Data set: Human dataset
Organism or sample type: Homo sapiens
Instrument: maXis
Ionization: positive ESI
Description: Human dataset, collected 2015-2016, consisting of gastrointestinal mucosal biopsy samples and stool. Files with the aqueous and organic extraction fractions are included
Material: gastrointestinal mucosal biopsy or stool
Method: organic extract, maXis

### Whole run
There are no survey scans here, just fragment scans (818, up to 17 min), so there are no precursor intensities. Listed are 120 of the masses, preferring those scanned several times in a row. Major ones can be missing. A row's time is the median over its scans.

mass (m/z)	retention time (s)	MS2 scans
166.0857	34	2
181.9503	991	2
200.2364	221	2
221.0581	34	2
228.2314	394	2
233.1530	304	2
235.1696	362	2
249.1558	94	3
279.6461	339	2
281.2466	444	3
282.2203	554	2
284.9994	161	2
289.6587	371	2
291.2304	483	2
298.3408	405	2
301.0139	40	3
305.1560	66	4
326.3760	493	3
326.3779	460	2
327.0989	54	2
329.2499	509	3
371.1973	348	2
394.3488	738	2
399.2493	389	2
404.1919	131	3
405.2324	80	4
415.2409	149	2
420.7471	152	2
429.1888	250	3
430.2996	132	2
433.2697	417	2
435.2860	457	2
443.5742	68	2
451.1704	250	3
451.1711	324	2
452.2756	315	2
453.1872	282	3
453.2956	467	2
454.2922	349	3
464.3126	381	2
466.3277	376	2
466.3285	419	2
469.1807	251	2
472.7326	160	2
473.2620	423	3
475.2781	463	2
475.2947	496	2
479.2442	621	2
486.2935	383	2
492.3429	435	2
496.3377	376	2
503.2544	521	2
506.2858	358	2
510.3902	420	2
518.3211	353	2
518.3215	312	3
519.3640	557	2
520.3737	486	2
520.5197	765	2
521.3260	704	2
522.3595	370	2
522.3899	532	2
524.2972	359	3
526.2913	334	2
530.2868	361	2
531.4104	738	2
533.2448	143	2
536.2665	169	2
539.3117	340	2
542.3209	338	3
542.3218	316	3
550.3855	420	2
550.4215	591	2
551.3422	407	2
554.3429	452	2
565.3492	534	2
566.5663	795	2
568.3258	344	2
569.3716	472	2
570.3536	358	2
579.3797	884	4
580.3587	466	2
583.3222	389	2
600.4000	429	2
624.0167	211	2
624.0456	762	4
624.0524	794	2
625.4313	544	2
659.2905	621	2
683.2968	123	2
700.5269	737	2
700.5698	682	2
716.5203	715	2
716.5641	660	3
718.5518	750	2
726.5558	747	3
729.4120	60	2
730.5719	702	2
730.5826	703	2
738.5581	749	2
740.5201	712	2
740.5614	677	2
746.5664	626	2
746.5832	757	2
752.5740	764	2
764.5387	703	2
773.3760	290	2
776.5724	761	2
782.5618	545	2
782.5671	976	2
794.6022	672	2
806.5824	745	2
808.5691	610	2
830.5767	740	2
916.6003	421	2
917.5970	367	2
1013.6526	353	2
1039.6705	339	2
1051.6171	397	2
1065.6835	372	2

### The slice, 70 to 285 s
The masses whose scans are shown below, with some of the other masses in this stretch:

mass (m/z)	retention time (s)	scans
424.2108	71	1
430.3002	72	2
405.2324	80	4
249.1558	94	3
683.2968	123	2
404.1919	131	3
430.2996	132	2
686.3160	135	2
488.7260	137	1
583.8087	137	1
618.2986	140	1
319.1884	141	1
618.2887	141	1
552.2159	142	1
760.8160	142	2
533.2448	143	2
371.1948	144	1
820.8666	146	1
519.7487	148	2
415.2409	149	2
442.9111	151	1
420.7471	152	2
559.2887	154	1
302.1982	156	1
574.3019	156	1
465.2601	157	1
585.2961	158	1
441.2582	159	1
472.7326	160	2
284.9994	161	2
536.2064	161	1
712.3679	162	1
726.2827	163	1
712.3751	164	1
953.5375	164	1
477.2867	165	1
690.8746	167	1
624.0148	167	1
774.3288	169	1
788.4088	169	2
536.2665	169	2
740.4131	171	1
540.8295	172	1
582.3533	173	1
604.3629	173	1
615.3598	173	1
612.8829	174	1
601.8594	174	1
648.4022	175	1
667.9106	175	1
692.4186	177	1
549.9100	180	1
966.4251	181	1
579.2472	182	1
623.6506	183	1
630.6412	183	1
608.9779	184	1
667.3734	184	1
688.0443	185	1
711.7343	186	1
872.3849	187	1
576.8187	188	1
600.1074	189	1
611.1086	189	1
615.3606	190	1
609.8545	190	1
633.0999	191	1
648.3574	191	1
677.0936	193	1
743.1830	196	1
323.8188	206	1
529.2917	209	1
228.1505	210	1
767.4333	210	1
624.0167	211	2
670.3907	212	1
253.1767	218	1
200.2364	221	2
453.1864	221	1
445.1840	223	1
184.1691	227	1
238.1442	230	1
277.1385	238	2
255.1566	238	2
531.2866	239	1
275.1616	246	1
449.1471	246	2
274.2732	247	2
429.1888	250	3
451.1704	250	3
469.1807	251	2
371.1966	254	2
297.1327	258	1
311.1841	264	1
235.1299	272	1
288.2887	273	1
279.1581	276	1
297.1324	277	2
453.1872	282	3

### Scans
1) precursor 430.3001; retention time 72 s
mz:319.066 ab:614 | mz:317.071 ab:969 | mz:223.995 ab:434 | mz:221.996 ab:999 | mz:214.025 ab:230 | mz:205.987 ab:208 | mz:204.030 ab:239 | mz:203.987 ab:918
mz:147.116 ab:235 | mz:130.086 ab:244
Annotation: By mass alone: 130.086 C6H12NO2+.

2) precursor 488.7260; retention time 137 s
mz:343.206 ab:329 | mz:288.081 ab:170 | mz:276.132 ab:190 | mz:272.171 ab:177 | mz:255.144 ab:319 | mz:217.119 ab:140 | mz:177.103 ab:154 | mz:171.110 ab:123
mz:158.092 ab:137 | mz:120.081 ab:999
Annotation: By mass alone: 158.092 C6H12N3O2+, 120.081 C8H10N+.

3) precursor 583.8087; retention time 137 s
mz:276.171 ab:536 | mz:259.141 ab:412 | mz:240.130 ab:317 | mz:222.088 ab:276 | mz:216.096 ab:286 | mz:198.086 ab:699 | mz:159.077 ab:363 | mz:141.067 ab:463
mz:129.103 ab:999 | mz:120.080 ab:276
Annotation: By mass alone: 120.080 C8H10N+.

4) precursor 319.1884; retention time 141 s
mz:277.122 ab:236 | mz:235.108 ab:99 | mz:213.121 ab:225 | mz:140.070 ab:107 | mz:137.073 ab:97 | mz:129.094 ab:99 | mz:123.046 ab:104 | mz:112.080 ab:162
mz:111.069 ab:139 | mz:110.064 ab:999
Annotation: By mass alone: 140.070 C7H10NO2+.

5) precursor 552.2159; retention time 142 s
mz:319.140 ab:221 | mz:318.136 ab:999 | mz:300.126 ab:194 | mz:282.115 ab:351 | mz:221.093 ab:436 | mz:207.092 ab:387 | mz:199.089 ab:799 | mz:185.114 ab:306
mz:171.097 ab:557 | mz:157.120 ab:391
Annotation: No confident match or formula.

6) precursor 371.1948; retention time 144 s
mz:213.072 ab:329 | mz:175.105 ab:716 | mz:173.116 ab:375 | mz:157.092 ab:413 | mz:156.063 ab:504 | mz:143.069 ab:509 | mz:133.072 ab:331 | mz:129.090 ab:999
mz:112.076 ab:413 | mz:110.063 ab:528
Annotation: By mass alone: 112.076 C6H10NO+.

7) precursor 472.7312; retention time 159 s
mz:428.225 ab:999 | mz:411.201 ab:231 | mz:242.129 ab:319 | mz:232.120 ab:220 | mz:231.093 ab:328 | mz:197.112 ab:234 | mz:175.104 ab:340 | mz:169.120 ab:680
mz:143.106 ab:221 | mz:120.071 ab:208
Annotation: By mass alone: 143.106 C8H15O2+.

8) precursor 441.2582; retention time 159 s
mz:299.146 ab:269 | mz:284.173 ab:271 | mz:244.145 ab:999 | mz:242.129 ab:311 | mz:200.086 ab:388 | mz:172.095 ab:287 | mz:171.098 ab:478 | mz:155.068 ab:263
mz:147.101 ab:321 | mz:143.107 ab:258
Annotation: By mass alone: 143.107 C8H15O2+.

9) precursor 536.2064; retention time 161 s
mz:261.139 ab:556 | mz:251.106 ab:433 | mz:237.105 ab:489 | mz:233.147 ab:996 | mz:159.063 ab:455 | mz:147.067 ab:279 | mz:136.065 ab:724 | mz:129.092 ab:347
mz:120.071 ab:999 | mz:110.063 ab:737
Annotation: Unassigned.

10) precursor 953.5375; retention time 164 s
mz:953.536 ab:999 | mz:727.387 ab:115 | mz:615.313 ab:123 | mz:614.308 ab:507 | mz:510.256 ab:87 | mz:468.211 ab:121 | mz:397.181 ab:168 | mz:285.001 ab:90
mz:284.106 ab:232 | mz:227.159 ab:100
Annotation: Unassigned.

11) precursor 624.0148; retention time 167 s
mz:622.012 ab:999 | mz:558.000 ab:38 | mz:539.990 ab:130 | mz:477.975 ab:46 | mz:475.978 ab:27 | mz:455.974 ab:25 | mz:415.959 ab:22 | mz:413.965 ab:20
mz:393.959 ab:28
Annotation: Reads as inorganic or metal-containing ion. Estimated probability 0.80.

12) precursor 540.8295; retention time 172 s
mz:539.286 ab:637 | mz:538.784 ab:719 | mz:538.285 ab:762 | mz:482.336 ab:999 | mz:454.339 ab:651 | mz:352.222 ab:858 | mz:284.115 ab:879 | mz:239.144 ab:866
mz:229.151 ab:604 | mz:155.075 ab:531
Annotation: No annotation.

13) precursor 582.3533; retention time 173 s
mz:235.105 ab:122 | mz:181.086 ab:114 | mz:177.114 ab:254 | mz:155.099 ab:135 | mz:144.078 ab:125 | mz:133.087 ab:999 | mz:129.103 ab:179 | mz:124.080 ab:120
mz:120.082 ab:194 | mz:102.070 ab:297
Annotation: By mass alone: 129.103 C6H13N2O+.

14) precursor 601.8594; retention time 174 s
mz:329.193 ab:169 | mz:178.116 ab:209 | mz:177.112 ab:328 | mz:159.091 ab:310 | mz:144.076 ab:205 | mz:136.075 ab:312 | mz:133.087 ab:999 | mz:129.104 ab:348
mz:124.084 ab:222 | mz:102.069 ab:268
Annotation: By mass alone: 159.091 C10H11N2+, 144.076 C5H10N3O2+, 136.075 C8H10NO+.

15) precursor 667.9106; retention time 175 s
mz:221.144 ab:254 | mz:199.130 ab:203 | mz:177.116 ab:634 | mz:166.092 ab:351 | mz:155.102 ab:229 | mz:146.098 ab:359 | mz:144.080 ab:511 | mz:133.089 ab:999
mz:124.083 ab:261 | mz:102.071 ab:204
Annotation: By mass alone: 144.080 C10H10N+.

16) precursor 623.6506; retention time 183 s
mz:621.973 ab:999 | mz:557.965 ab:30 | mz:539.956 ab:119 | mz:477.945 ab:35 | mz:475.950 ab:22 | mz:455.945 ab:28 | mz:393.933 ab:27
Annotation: Reads as inorganic or metal-containing ion. Estimated probability 0.80.

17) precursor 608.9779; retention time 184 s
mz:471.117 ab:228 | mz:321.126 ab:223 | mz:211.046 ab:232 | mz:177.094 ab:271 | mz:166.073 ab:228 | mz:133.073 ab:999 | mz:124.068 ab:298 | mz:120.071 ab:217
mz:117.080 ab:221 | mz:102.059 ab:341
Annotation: Unassigned.

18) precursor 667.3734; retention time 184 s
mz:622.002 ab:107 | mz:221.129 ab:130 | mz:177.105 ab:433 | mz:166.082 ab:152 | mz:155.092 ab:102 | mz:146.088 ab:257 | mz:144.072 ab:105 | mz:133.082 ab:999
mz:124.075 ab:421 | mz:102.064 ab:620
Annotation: By mass alone: 155.092 C6H11N4O+, 124.075 C7H10NO+.

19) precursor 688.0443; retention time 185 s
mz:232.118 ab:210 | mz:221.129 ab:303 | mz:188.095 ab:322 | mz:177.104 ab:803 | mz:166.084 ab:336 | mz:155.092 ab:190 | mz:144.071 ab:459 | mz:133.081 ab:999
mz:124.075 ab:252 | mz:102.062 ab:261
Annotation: By mass alone: 155.092 C6H11N4O+.

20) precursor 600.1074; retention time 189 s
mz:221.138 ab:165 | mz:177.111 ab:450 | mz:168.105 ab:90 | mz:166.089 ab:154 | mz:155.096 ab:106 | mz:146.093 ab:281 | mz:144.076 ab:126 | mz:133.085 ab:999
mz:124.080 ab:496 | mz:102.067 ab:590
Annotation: By mass alone: 144.076 C5H10N3O2+.

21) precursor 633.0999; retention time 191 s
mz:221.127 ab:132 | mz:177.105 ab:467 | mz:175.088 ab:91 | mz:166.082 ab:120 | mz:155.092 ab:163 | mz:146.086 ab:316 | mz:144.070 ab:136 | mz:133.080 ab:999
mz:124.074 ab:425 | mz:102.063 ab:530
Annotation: By mass alone: 155.092 C6H11N4O+.

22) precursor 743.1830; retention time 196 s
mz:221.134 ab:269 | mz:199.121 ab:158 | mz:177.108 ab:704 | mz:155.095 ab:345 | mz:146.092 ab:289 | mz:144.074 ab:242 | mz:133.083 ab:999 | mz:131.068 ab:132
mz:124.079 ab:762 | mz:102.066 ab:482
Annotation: By mass alone: 146.092 C5H12N3O2+, 102.066 C3H8N3O+.

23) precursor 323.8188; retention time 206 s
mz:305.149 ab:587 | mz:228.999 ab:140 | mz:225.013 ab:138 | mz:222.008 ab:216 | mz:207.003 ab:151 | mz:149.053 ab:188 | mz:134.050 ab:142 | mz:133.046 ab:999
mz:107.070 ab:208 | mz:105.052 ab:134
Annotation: By mass alone: 107.070 C4H11O3+.

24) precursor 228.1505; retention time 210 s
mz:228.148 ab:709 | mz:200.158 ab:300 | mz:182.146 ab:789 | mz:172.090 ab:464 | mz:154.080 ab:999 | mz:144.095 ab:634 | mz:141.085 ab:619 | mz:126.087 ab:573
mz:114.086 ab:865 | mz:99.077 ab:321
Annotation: Mass differences fit CH2O2 to 182.146.

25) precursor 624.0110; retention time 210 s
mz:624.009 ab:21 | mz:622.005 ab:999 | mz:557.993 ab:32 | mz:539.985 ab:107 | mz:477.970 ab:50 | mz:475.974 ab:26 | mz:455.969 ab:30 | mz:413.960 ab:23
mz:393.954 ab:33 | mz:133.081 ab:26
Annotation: Reads as inorganic or metal-containing ion. Estimated probability 0.80.

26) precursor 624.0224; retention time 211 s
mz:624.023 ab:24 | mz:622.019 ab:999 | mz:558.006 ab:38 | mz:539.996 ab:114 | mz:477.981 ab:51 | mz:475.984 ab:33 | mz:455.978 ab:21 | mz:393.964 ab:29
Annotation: Reads as inorganic or metal-containing ion. This scan alone may not settle the call. Estimated probability 0.75.

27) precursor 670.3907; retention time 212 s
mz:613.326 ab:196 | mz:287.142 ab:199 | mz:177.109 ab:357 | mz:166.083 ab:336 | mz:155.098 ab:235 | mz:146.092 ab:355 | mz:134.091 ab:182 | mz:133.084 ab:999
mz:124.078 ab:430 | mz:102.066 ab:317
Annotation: By mass alone: 146.092 C5H12N3O2+, 102.066 C3H8N3O+.

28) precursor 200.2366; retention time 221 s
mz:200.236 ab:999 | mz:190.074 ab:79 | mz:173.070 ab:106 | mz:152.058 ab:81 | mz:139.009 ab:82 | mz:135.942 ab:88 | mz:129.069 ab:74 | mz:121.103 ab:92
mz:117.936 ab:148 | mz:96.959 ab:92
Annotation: Best ion formula, uncertain: C13H30N+.

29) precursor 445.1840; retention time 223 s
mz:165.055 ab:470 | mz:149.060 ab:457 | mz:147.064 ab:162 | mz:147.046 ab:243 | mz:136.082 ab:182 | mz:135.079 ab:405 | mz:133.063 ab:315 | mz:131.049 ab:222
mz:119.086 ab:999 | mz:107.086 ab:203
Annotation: Ion C24H29O8+, likely [M+H]+ of C24H28O8; structure open.

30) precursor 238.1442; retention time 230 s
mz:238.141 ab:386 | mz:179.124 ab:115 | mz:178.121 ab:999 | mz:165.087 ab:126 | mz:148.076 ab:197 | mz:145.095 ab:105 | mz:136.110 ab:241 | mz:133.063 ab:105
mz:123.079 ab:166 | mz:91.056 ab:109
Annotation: Ion formula C13H20NO3+; adduct and structure open. This scan alone may not settle the call.

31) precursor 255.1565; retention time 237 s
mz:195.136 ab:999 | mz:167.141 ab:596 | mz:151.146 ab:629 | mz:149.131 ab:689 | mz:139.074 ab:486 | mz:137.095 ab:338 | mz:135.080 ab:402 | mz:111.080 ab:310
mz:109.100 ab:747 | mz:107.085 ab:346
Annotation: Best ion formula, uncertain: C12H24NaO4+. This scan alone may not settle the call. Estimated probability 0.78.
Peak formulas, by exact mass: 107.085: C8H11+ | 111.080: C7H11O+ | 135.080: C9H11O+ | 139.074: C6H12NaO2+ (C6H12O2 lost) | 167.141: C9H20NaO+ (C3H4O3 lost) | 195.136: C10H20NaO2+ (C2H4O2 lost)

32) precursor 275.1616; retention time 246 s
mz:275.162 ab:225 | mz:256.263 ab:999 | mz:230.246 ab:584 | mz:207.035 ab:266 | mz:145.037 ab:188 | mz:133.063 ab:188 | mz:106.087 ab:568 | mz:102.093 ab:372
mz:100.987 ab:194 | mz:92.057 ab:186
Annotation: Unassigned.

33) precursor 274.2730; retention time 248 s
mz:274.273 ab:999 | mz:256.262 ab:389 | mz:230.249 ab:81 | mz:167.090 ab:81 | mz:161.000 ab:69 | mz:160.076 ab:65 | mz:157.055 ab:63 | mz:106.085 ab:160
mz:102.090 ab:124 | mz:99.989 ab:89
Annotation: Ion formula C16H36NO2+; adduct and structure open.

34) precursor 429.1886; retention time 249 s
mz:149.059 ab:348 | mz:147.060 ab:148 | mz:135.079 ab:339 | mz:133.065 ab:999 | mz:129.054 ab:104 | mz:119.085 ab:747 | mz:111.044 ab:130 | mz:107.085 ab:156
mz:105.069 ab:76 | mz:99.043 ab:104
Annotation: Best ion formula, uncertain: C24H29O7+. Estimated probability 0.54.
Peak formulas, by exact mass: 99.043: C5H7O2+ | 105.069: C8H9+ | 107.085: C8H11+ | 111.044: C6H7O2+ | 119.085: C9H11+ | 129.054: C6H9O3+ | 133.065: C9H9O+ | 149.059: C9H9O2+

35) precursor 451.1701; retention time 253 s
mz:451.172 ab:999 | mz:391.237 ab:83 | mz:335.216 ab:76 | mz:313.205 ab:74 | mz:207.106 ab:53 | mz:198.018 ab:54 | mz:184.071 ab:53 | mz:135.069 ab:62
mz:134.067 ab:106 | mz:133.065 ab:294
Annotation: Best ion formula, uncertain: C24H28NaO7+. This ion alone may not settle the call.

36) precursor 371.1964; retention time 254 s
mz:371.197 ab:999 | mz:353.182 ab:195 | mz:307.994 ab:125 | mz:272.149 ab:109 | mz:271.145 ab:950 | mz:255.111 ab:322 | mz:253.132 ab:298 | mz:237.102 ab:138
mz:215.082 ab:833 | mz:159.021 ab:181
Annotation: Ranked ion formulas (unconfirmed): C21H27N2O4+, score 0.41.

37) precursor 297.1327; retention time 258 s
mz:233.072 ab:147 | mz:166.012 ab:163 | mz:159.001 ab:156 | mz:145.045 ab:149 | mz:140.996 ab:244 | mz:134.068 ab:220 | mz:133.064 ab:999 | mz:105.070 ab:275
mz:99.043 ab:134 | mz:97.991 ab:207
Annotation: Best ion formula, uncertain: C15H21O6+. Much of the strong signal is not assigned to this ion.

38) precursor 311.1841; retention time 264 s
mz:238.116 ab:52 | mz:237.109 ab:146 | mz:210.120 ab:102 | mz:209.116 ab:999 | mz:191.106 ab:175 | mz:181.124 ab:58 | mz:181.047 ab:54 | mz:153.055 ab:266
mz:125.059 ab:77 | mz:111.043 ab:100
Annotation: Best ion formula, uncertain: C17H27O5+. This scan alone may not settle the call. Estimated probability 0.78.
Peak formulas, by exact mass: 111.043: C6H7O2+ | 125.059: C7H9O2+ (C10H18O3 lost) | 153.055: C8H9O3+ (C9H18O2 lost) | 191.106: C12H15O2+ (C5H12O3 lost) | 209.116: C12H17O3+ (C5H10O2 lost)
Chance of each structure for C17H26O5 [M+H]+: Portentol, CC1OC2(C(C)C(O)C1C)C(C)C1OC(=O)C2(C)C(=O)C1C (0.09) | COCCCOc1cc(CC(C(=O)O)C(C)C)ccc1OC (0.09) | not listed (0.82)

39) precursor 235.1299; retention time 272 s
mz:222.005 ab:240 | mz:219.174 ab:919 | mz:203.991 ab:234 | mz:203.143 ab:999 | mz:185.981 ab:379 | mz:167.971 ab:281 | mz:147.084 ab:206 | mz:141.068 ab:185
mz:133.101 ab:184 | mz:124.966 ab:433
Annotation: Best ion formula, uncertain: C12H20NaO3+. The call may need more than this one scan. Much of the strong signal is not assigned to this ion.

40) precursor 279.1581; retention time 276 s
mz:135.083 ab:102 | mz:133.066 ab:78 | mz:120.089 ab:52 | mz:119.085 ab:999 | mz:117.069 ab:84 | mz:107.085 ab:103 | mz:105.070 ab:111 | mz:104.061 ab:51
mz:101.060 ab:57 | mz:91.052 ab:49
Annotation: Ion C16H23O4+, likely [M+H]+ of C16H22O4; structure open. Estimated probability 0.75.
Peak formulas, by exact mass: 101.060: C5H9O2+ (C11H14O2 lost) | 105.070: C8H9+ (C8H14O4 lost) | 107.085: C8H11+ (C8H12O4 lost) | 117.069: C9H9+ (C7H14O4 lost) | 119.085: C9H11+ (C7H12O4 lost)

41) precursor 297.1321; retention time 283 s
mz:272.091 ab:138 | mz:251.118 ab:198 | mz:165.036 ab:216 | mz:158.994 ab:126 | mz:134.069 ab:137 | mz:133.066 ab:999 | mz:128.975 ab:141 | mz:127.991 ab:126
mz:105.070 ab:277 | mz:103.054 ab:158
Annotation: Best ion formula, uncertain: C15H21O6+. Much of the strong signal is not assigned to this ion.

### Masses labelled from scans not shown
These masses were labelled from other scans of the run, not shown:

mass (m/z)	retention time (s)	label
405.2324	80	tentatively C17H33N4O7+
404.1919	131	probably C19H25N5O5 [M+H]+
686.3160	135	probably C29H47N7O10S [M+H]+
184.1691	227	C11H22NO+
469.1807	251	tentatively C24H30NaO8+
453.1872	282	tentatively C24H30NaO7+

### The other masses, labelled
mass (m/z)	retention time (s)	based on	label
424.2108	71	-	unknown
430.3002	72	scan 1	unknown
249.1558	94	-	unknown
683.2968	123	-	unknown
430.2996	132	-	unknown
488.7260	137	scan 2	unknown
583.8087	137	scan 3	unknown
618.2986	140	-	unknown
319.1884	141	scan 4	unknown
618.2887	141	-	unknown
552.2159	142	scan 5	unknown
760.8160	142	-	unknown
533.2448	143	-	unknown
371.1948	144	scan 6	unknown
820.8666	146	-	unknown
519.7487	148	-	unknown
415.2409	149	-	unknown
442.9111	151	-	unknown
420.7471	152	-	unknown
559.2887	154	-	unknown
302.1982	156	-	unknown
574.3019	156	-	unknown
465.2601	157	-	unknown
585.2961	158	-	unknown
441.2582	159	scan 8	unknown
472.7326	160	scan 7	unknown
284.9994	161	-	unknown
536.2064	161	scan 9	unknown
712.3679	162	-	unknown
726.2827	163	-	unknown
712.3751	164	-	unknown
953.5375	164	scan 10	unknown
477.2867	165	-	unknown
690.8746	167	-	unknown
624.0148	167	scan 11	probably an inorganic or metal-containing ion
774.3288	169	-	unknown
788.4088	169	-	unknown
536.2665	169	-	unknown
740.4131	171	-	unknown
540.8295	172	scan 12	unknown
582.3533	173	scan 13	unknown
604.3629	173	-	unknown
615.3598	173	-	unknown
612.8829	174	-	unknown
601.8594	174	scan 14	unknown
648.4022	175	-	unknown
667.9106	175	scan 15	unknown
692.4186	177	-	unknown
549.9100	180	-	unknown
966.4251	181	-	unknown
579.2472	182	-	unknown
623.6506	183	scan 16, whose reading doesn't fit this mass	unknown
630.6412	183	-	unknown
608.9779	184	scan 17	unknown
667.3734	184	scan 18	unknown
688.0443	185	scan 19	unknown
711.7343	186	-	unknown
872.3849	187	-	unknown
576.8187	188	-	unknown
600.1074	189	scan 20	unknown
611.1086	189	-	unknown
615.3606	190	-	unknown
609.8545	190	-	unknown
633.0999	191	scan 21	unknown
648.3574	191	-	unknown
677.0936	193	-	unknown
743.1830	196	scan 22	unknown
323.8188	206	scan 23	unknown
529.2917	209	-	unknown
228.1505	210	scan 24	unknown
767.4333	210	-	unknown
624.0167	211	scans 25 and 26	probably an inorganic or metal-containing ion
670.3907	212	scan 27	unknown
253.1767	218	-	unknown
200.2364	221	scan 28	tentatively C13H30N+
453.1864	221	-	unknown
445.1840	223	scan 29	probably C24H28O8 [M+H]+
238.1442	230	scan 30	probably C13H20NO3+
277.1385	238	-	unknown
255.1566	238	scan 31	tentatively C12H24NaO4+
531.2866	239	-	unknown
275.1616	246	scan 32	unknown
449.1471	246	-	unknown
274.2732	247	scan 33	probably C16H36NO2+
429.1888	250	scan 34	tentatively C24H29O7+
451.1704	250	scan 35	tentatively C24H28NaO7+
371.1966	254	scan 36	unknown
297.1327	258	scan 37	tentatively C15H21O6+ (the spectrum may be mixed)
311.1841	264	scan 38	tentatively C17H27O5+
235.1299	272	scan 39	tentatively C12H20NaO3+ (the spectrum may be mixed)
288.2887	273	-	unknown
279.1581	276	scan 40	probably C16H22O4 [M+H]+
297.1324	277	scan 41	tentatively C15H21O6+ (the spectrum may be mixed)